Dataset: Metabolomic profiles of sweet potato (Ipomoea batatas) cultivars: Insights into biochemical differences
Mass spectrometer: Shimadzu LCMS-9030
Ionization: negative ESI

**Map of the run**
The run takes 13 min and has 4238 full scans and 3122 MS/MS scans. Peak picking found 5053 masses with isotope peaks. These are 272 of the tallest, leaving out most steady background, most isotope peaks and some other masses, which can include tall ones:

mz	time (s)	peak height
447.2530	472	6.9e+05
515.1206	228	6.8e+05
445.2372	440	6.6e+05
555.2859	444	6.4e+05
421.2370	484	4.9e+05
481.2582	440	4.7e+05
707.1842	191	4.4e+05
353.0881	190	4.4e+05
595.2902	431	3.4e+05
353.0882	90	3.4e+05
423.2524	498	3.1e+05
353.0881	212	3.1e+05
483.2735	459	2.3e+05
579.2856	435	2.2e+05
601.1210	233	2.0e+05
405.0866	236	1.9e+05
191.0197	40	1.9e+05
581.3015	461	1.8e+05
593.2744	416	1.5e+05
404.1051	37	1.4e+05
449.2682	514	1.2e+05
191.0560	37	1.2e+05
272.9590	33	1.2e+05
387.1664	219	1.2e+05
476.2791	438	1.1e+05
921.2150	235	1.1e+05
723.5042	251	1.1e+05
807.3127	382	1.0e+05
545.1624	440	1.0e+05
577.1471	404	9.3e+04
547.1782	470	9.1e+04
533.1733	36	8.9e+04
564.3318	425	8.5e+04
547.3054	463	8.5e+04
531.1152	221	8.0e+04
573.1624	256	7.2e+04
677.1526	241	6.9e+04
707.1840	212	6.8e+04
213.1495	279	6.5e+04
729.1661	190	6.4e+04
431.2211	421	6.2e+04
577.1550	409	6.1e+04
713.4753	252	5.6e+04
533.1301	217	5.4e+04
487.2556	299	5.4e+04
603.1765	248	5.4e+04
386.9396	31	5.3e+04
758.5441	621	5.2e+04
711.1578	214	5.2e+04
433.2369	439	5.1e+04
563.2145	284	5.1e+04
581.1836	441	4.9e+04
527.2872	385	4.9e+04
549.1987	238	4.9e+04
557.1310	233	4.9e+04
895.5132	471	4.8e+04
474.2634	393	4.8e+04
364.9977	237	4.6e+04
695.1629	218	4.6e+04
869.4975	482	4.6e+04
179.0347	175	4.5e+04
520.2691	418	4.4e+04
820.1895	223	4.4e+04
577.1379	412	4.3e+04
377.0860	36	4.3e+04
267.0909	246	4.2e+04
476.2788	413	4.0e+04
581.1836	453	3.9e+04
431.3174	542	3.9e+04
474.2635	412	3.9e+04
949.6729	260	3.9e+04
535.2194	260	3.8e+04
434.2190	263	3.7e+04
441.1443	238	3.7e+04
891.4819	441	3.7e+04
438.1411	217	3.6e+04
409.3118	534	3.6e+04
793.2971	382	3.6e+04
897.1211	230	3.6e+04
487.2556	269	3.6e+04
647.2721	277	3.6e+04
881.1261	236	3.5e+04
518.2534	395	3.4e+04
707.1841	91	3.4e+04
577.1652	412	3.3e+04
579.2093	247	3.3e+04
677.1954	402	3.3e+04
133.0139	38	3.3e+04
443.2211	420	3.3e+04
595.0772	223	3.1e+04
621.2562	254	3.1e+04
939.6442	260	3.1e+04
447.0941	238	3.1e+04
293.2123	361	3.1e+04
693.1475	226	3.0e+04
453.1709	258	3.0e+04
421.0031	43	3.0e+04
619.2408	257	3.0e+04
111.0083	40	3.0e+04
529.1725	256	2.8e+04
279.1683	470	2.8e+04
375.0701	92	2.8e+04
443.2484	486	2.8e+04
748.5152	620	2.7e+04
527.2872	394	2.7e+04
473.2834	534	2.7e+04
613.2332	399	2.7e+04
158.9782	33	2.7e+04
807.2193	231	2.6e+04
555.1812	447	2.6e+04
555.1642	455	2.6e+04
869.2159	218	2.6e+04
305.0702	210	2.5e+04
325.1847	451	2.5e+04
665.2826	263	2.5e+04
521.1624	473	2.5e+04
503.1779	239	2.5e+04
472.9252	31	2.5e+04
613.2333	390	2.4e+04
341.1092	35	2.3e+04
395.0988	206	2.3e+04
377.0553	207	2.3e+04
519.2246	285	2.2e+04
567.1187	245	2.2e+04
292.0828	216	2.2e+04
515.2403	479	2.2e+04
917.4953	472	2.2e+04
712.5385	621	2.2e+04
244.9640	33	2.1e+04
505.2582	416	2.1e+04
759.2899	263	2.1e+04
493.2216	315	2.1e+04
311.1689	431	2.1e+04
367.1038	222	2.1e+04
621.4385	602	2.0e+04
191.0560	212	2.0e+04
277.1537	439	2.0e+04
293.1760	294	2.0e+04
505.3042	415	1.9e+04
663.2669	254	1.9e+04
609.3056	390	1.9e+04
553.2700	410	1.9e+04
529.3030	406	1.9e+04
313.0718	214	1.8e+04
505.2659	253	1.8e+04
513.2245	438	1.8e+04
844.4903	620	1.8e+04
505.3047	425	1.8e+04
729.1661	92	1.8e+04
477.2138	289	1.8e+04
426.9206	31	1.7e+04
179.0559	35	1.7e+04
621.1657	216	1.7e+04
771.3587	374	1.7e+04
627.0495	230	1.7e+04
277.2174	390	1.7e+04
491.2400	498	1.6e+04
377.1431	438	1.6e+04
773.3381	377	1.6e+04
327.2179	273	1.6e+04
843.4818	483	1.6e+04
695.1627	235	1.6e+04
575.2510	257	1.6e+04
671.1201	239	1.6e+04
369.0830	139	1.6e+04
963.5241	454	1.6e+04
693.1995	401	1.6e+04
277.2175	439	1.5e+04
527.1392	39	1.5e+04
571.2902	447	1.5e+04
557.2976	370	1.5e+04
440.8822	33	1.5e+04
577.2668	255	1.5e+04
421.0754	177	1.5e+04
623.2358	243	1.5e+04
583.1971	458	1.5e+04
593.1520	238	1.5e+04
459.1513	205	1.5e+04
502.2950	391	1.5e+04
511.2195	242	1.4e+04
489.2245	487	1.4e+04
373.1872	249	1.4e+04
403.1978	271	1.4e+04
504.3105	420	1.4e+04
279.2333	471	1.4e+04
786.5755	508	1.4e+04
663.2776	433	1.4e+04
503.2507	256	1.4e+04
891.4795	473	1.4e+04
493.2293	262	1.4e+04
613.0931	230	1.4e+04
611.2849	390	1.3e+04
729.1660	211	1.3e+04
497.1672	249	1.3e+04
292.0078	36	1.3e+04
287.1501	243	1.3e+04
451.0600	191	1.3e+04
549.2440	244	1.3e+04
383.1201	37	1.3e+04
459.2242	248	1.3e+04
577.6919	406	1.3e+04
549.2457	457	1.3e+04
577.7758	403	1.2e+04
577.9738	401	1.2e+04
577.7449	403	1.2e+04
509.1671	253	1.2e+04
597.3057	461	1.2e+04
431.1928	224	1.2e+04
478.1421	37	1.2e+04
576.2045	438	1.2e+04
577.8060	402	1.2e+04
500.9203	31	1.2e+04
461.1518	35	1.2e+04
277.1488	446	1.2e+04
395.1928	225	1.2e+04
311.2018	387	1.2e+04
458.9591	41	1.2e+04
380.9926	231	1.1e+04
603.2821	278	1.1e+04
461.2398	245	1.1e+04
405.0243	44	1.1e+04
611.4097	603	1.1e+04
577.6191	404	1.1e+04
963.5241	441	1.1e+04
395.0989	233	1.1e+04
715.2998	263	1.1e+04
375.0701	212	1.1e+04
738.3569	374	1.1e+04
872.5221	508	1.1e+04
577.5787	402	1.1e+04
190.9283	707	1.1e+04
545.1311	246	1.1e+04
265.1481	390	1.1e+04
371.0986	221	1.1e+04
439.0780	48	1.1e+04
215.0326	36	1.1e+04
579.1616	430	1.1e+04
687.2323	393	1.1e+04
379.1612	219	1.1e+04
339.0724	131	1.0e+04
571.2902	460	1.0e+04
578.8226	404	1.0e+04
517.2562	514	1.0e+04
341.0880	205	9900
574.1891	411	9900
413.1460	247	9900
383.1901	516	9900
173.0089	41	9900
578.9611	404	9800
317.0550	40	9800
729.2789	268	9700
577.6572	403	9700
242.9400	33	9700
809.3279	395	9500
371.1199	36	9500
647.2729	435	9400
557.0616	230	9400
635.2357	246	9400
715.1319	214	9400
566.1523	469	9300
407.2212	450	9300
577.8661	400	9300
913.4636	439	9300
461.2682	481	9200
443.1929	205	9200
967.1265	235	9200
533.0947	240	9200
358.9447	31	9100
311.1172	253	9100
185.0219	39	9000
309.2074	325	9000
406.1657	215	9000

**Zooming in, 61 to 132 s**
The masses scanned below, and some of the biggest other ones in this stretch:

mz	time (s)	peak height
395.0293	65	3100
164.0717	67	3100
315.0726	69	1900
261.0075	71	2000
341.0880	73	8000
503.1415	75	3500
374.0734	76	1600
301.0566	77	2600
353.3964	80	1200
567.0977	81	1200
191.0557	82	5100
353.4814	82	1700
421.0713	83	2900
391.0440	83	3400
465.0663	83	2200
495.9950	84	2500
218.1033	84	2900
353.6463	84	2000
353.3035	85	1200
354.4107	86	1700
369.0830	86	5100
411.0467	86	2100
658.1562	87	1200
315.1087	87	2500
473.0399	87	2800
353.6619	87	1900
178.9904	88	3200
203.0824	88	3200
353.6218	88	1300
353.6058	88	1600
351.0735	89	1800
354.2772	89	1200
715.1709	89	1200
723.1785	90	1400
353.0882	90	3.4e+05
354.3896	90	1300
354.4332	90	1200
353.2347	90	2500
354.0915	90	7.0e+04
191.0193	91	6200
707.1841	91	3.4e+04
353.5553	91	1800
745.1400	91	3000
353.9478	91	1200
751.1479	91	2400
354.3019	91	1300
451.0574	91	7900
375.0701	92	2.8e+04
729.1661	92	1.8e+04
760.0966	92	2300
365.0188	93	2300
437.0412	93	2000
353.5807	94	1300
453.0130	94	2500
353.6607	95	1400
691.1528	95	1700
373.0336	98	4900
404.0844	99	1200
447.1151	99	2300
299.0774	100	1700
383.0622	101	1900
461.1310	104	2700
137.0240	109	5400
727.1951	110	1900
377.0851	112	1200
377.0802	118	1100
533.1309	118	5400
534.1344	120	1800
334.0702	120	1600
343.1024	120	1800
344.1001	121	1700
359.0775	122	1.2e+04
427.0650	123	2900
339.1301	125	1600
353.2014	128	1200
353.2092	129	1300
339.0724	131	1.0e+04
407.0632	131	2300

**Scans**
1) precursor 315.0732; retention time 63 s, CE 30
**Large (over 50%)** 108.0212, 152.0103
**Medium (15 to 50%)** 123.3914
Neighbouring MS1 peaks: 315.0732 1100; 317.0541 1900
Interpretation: [M-H]- of C13H16O9; probably gentisic acid 5-O-beta-glucoside, O=C(O)c1cc(OC2OC(CO)C(O)C(O)C2O)ccc1O or a near isomer. Estimated probability 0.72.
Candidates for C13H16O9 [M-H]-, with the chance of each: gentisic acid 5-O-beta-glucoside, O=C(O)c1cc(OC2OC(CO)C(O)C(O)C2O)ccc1O (18%); 2,5-dihydroxybenzoic acid 2-O-glucoside, O=C(O)c1cc(O)ccc1OC1OC(CO)C(O)C(O)C1O (4%); none of these (78%)

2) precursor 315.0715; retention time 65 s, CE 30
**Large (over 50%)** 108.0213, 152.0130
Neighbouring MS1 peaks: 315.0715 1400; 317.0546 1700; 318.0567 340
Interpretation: [M-H]- of C13H16O9; probably gentisic acid 5-O-beta-glucoside, O=C(O)c1cc(OC2OC(CO)C(O)C(O)C2O)ccc1O or a near isomer. Estimated probability 0.72.
Candidates for C13H16O9 [M-H]-, with the chance of each: gentisic acid 5-O-beta-glucoside, O=C(O)c1cc(OC2OC(CO)C(O)C(O)C2O)ccc1O (18%); 2,5-dihydroxybenzoic acid 2-O-glucoside, O=C(O)c1cc(O)ccc1OC1OC(CO)C(O)C(O)C1O (4%); none of these (78%)

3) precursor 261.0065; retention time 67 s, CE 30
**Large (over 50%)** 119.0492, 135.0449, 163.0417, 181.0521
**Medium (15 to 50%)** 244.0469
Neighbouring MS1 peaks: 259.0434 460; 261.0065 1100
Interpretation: Ion formula probably C9H9O7S-. A better scan would help confirm this.

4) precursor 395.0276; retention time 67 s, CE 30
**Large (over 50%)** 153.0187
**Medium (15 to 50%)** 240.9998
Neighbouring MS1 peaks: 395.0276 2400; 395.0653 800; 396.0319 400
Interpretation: Ion formula C13H15O12S-; adduct and structure open. Estimated probability 0.99.

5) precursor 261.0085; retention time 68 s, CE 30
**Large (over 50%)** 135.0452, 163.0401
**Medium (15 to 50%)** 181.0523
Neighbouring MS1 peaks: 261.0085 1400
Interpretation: Precursor loses SO3 to 181.0523. Likely formula C9H10O7S ([M-H]-, ion C9H9O7S-). Estimated probability 0.89.
Candidates for C9H10O7S [M-H]-, with the chance of each: Tichocarpol A, O=C(O)C(Cc1ccc(O)cc1)OS(=O)(=O)O (37%); none of these (63%)

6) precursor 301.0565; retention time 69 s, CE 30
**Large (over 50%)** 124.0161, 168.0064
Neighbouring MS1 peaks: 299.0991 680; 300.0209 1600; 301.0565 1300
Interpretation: Likely formula C12H14O9 ([M-H]-, ion C12H13O9-). A better scan would help confirm this. Estimated probability 0.92.

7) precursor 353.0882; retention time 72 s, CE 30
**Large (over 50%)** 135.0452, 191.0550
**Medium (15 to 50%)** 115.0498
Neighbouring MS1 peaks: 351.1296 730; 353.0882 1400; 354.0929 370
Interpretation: Chlorogenic Acid, O=C(C=Cc1ccc(O)c(O)c1)OC1CC(O)(C(=O)O)CC(O)C1O or a close isomer (C16H18O9, [M-H]-). Estimated probability 0.94.
Candidates for C16H18O9 [M-H]-, with the chance of each: Chlorogenic Acid, O=C(C=Cc1ccc(O)c(O)c1)OC1CC(O)(C(=O)O)CC(O)C1O (37%); Cryptochlorogenic acid, O=C(C=Cc1ccc(O)c(O)c1)OC1C(O)CC(O)(C(=O)O)CC1O (12%); none of these (51%)

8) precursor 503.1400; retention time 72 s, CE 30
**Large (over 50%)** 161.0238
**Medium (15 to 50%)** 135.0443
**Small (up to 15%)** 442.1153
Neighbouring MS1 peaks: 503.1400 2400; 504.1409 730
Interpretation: Ion formula probably C21H27O14-. A better scan would help confirm this. Estimated probability 0.86.
Candidates, with the chance of each: O=C(C=Cc1ccc(O)c(O)c1)OC1C(OC2(CO)OC(CO)C(O)C2O)OC(CO)C(O)C1O as [M-H]- (28%); CC(=O)OCC(COC(=O)C=Cc1ccc(O)c(O)c1)OC1OC(CO)C(O)C(O)C1O as [M+HCOO]- (10%); O=C(C=Cc1ccc(O)c(O)c1)OCC1OC(OC2C(O)OC(CO)C(O)C2O)C(O)C(O)C1O as [M-H]- (4%); none of these (58%)

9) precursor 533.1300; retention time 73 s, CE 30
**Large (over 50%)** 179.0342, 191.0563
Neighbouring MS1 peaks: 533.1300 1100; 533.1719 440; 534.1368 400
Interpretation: Likely formula C25H26O13 ([M-H]-, ion C25H25O13-). Estimated probability 0.99. Likely class: Organooxygen compounds.

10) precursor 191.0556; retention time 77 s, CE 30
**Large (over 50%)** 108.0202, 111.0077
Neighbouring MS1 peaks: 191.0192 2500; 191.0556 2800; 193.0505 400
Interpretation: Likely formula C7H12O6 ([M-H]-, ion C7H11O6-). A better scan would help confirm this. Estimated probability 0.78.
Candidates for C7H12O6 [M-H]-, with the chance of each: Quinic acid, O=C(O)C1(O)CC(O)C(O)C(O)C1 (37%); 2,3,4,5-tetrahydroxycyclohexane-1-carboxylic acid, O=C(O)C1CC(O)C(O)C(O)C1O (8%); none of these (55%)

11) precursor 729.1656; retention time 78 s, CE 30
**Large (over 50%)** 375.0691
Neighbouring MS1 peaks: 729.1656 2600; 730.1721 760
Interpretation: Elutes with scan 7, and the two masses fit one molecule, C16H18O9, as [M-H]- there and [2M+Na-2H]- here. The ion is then C32H34NaO18-.

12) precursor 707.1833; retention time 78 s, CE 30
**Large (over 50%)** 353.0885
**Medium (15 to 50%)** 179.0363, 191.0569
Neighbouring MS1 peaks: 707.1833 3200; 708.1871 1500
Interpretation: Elutes with scan 7, and together they fit one molecule, C16H18O9, as [M-H]- there and [2M-H]- here. So this ion is probably C32H35O18-.

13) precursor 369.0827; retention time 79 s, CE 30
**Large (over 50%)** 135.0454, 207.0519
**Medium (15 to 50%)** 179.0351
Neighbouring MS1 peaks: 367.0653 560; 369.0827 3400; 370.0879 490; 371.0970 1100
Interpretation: Likely formula C16H18O10 ([M-H]-, ion C16H17O10-). Estimated probability 0.83.
Candidates for C16H18O10 [M-H]-, with the chance of each: O=C(C=Cc1ccc(O)c(O)c1)OC1CC(O)(C(=O)O)C(O)C(O)C1O (21%); O=C(C=Cc1ccc(O)c(O)c1)OC1C(O)C(O)CC(O)(C(=O)O)C1O (in silico) (9%); none of these (70%)

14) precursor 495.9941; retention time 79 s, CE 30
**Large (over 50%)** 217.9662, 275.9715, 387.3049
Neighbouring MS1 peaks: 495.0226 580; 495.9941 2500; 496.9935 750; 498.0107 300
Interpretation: Likely inorganic or metal-containing ion. A better scan would help confirm this. Estimated probability 0.78.

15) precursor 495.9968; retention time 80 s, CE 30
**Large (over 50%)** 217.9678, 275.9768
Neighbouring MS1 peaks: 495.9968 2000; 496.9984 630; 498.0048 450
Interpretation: Likely inorganic or metal-containing ion. A better scan would help confirm this. Estimated probability 0.78.

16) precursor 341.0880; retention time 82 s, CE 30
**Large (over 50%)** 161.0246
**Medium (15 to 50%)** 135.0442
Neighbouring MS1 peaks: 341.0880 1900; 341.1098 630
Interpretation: Precursor loses C6H12O6 to 161.0246. Likely formula C15H18O9 ([M-H]-, ion C15H17O9-). Estimated probability 0.86. Likely class: Cinnamic acids and derivatives.
Candidates for C15H18O9 [M-H]-, with the chance of each: Caffeic acid hexoside, O=C(C=Cc1ccc(O)c(O)c1)OC1OC(CO)C(O)C(O)C1O (11%); O=CC(OC(=O)C=Cc1ccc(O)c(O)c1)C(O)C(O)C(O)CO (4%); none of these (85%)

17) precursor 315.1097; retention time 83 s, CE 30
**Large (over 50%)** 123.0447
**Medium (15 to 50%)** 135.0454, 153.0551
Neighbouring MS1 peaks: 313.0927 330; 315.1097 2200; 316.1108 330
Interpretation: Precursor loses C6H10O5 to 153.0551, C6H12O6 to 135.0454. Likely formula C14H20O8 ([M-H]-, ion C14H19O8-). Estimated probability 0.98. Likely class: Organooxygen compounds.
Candidates for C14H20O8 [M-H]-, with the chance of each: 2-Hydroxy-4-(2-hydroxyethyl)phenyl-beta-D-glucopyranoside, OCCc1ccc(OC2OC(CO)C(O)C(O)C2O)c(O)c1 (10%); Cimidahurinine, OCCc1ccc(O)c(OC2OC(CO)C(O)C(O)C2O)c1 (5%); none of these (85%)

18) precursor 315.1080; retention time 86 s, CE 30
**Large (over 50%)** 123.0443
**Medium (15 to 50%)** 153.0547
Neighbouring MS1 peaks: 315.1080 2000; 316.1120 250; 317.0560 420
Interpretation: Precursor loses C6H10O5 to 153.0547. Likely formula C14H20O8 ([M-H]-, ion C14H19O8-). Estimated probability 0.98. Likely class: Organooxygen compounds.
Candidates for C14H20O8 [M-H]-, with the chance of each: 2-Hydroxy-4-(2-hydroxyethyl)phenyl-beta-D-glucopyranoside, OCCc1ccc(OC2OC(CO)C(O)C(O)C2O)c(O)c1 (10%); Cimidahurinine, OCCc1ccc(O)c(OC2OC(CO)C(O)C(O)C2O)c1 (5%); none of these (85%)

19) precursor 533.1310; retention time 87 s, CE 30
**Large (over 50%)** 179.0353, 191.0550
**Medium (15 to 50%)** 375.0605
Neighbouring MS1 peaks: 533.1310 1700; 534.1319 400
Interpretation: Ion formula probably C25H25O13-. Estimated probability 0.87.

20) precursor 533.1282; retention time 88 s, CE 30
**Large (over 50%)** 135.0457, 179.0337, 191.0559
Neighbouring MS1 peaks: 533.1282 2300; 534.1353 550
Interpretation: Likely formula C25H26O13 ([M-H]-, ion C25H25O13-). Estimated probability 0.97. Likely class: Organooxygen compounds.

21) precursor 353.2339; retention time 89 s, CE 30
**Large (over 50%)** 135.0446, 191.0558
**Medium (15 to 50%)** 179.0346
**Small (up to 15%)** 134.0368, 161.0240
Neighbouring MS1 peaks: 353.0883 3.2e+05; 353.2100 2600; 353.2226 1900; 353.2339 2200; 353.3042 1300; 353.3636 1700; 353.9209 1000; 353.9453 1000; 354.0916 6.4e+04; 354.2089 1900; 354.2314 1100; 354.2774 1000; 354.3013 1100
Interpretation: Ion formula C20H33O5-; adduct and structure open. Estimated probability 0.94. The spectrum may be mixed.
Candidates for C20H34O5 [M-H]-, with the chance of each: CC1CCC2(CO)C(C(=O)O)=CCCC2C1(C)CCC(CO)CCO (16%); none of these (84%)

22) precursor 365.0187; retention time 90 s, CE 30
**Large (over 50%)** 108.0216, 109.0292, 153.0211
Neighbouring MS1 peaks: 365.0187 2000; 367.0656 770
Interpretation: Likely formula C12H14O11S ([M-H]-, ion C12H13O11S-). A better scan would help confirm this. Estimated probability 0.92.

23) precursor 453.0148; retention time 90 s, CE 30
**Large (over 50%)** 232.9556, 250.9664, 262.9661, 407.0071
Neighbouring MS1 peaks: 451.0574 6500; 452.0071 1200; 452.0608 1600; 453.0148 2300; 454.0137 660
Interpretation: Likely inorganic or metal-containing ion. Estimated probability 0.80.

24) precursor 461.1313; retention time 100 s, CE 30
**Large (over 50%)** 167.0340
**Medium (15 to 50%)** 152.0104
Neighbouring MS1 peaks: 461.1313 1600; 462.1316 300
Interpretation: Likely formula C19H26O13 ([M-H]-, ion C19H25O13-). Estimated probability 0.73.

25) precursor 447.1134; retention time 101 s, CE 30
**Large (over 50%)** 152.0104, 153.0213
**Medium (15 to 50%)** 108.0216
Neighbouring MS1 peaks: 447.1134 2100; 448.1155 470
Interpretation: [M-H]- of C18H24O13; a weak lead is O=C(O)c1cc(OC2OC(CO)C(O)C(O)C2OC2OCC(O)(CO)C2O)ccc1O or something close to it. Estimated probability 0.52. Likely class: Organooxygen compounds.

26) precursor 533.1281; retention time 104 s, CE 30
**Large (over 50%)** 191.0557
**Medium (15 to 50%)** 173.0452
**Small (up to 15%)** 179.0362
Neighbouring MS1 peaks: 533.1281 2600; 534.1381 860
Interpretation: Likely formula C25H26O13 ([M-H]-, ion C25H25O13-). Estimated probability 0.99. Likely class: Organooxygen compounds.

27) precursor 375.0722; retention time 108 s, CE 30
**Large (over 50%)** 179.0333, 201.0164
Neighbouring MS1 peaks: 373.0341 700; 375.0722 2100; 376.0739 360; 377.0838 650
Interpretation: This mass peaks at the same time as that of scan 7, and together they fit one molecule, C16H18O9, as [M-H]- there and [M+Na-2H]- here. [M+Na-2H]- of C16H18O9; a weak lead is Chlorogenic Acid, O=C(C=Cc1ccc(O)c(O)c1)OC1CC(O)(C(=O)O)CC(O)C1O or something close to it. This ion alone may not settle the call. Estimated probability 0.67.

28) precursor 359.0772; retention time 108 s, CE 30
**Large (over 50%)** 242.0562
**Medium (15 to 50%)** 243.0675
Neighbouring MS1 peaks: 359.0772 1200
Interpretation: Ion formula C18H15O8-; adduct and structure open. A better scan would help confirm this.

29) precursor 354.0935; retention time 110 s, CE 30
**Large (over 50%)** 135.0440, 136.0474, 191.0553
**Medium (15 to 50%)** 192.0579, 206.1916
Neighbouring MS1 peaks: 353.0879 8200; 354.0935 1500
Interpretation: Ion formula C16H17O9-; adduct and structure open. Estimated probability 0.95. Likely class: Cinnamic acids and derivatives. What was isolated is the M+1 isotope of that ion.

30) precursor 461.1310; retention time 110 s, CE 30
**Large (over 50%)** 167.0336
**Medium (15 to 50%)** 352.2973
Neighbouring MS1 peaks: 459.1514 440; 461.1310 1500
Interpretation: Ion formula C19H25O13-; adduct and structure open. A better scan would help confirm this.

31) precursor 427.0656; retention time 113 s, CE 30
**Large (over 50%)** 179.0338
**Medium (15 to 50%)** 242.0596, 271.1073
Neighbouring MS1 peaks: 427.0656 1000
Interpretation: Ion formula probably C19H16NaO10-. This ion alone may not settle the call. Estimated probability 0.66.

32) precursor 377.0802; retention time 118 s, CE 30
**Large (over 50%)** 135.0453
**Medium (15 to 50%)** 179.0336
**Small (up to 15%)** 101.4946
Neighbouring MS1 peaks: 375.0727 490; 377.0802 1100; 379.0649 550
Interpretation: Ion formula probably C19H18ClO6-. Estimated probability 0.82.

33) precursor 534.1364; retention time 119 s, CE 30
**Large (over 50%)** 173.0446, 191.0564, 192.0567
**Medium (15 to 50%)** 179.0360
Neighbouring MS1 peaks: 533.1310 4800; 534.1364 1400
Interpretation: Likely formula C25H26O13 ([M-H]-, ion C25H25O13-). Estimated probability 0.85. Likely class: Organooxygen compounds. What was isolated is the M+1 isotope of that ion.

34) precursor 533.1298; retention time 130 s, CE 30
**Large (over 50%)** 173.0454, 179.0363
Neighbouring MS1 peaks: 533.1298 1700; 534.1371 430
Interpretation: Ion formula C25H25O13-; adduct and structure open. A better scan would help confirm this.

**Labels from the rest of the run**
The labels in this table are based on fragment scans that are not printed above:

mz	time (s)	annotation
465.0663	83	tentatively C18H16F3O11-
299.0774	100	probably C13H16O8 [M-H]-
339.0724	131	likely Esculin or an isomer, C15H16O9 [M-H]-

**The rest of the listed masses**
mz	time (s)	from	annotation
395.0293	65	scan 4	C13H15O12S-
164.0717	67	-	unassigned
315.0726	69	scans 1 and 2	likely gentisic acid 5-O-beta-glucoside or an isomer, C13H16O9 [M-H]-
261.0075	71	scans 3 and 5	probably C9H10O7S [M-H]-
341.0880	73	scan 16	probably C15H18O9 [M-H]-
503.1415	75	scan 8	tentatively C21H27O14-
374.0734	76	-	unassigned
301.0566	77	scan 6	probably C12H14O9 [M-H]-
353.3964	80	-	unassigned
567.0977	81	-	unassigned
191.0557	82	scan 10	probably C7H12O6 [M-H]-
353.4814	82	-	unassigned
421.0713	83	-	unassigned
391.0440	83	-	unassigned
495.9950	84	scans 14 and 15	probably an inorganic or metal-containing ion
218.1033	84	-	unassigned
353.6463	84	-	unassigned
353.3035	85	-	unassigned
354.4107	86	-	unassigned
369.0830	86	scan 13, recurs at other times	probably C16H18O10 [M-H]- (perhaps background, or a peak's tail)
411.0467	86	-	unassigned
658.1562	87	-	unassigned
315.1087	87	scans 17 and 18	probably C14H20O8 [M-H]-
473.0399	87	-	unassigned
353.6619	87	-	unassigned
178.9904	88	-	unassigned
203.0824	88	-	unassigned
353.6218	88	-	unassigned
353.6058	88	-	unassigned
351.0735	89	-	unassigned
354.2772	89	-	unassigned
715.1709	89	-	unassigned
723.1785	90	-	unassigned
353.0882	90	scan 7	Chlorogenic Acid or an isomer, C16H18O9 [M-H]-
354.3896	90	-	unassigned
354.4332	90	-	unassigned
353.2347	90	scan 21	C20H33O5- (the spectrum may be mixed)
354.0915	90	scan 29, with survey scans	probably an isotope peak of 353.0882
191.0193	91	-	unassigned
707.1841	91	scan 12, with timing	probably [2M-H]- of the molecule that gives 353.0882 (Chlorogenic Acid or an isomer)
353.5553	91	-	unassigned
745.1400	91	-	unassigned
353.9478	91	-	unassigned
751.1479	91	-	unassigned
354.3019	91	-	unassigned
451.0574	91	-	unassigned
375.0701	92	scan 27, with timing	probably [M+Na-2H]- of the molecule that gives 353.0882 (Chlorogenic Acid or an isomer)
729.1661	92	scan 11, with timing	probably [2M+Na-2H]- of the molecule that gives 353.0882 (Chlorogenic Acid or an isomer)
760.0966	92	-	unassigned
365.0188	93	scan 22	probably C12H14O11S [M-H]-
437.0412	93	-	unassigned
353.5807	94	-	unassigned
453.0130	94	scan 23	probably an inorganic or metal-containing ion
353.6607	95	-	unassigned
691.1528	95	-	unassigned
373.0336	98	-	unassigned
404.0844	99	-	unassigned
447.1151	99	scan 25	tentatively O=C(O)c1cc(OC2OC(CO)C(O)C(O)C2OC2OCC(O)(CO)C2O)ccc1O or an isomer, C18H24O13 [M-H]-
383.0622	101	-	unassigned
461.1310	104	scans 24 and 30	probably C19H26O13 [M-H]-
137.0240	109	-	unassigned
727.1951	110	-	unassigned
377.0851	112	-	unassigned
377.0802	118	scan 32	tentatively C19H18ClO6-
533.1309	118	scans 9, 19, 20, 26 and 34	probably C25H26O13 [M-H]-
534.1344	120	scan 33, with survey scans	probably an isotope peak of 533.1309
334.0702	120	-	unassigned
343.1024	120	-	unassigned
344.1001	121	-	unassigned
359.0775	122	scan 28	probably C18H15O8-
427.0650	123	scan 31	tentatively C19H16NaO10-
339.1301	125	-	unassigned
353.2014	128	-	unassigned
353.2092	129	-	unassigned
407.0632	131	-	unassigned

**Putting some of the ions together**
- At 90 s, 4 masses probably come from one molecule, Chlorogenic Acid or an isomer (C16H18O9): 353.0882 [M-H]-, 375.0701 [M+Na-2H]-, 707.1841 [2M-H]- and 729.1661 [2M+Na-2H]-.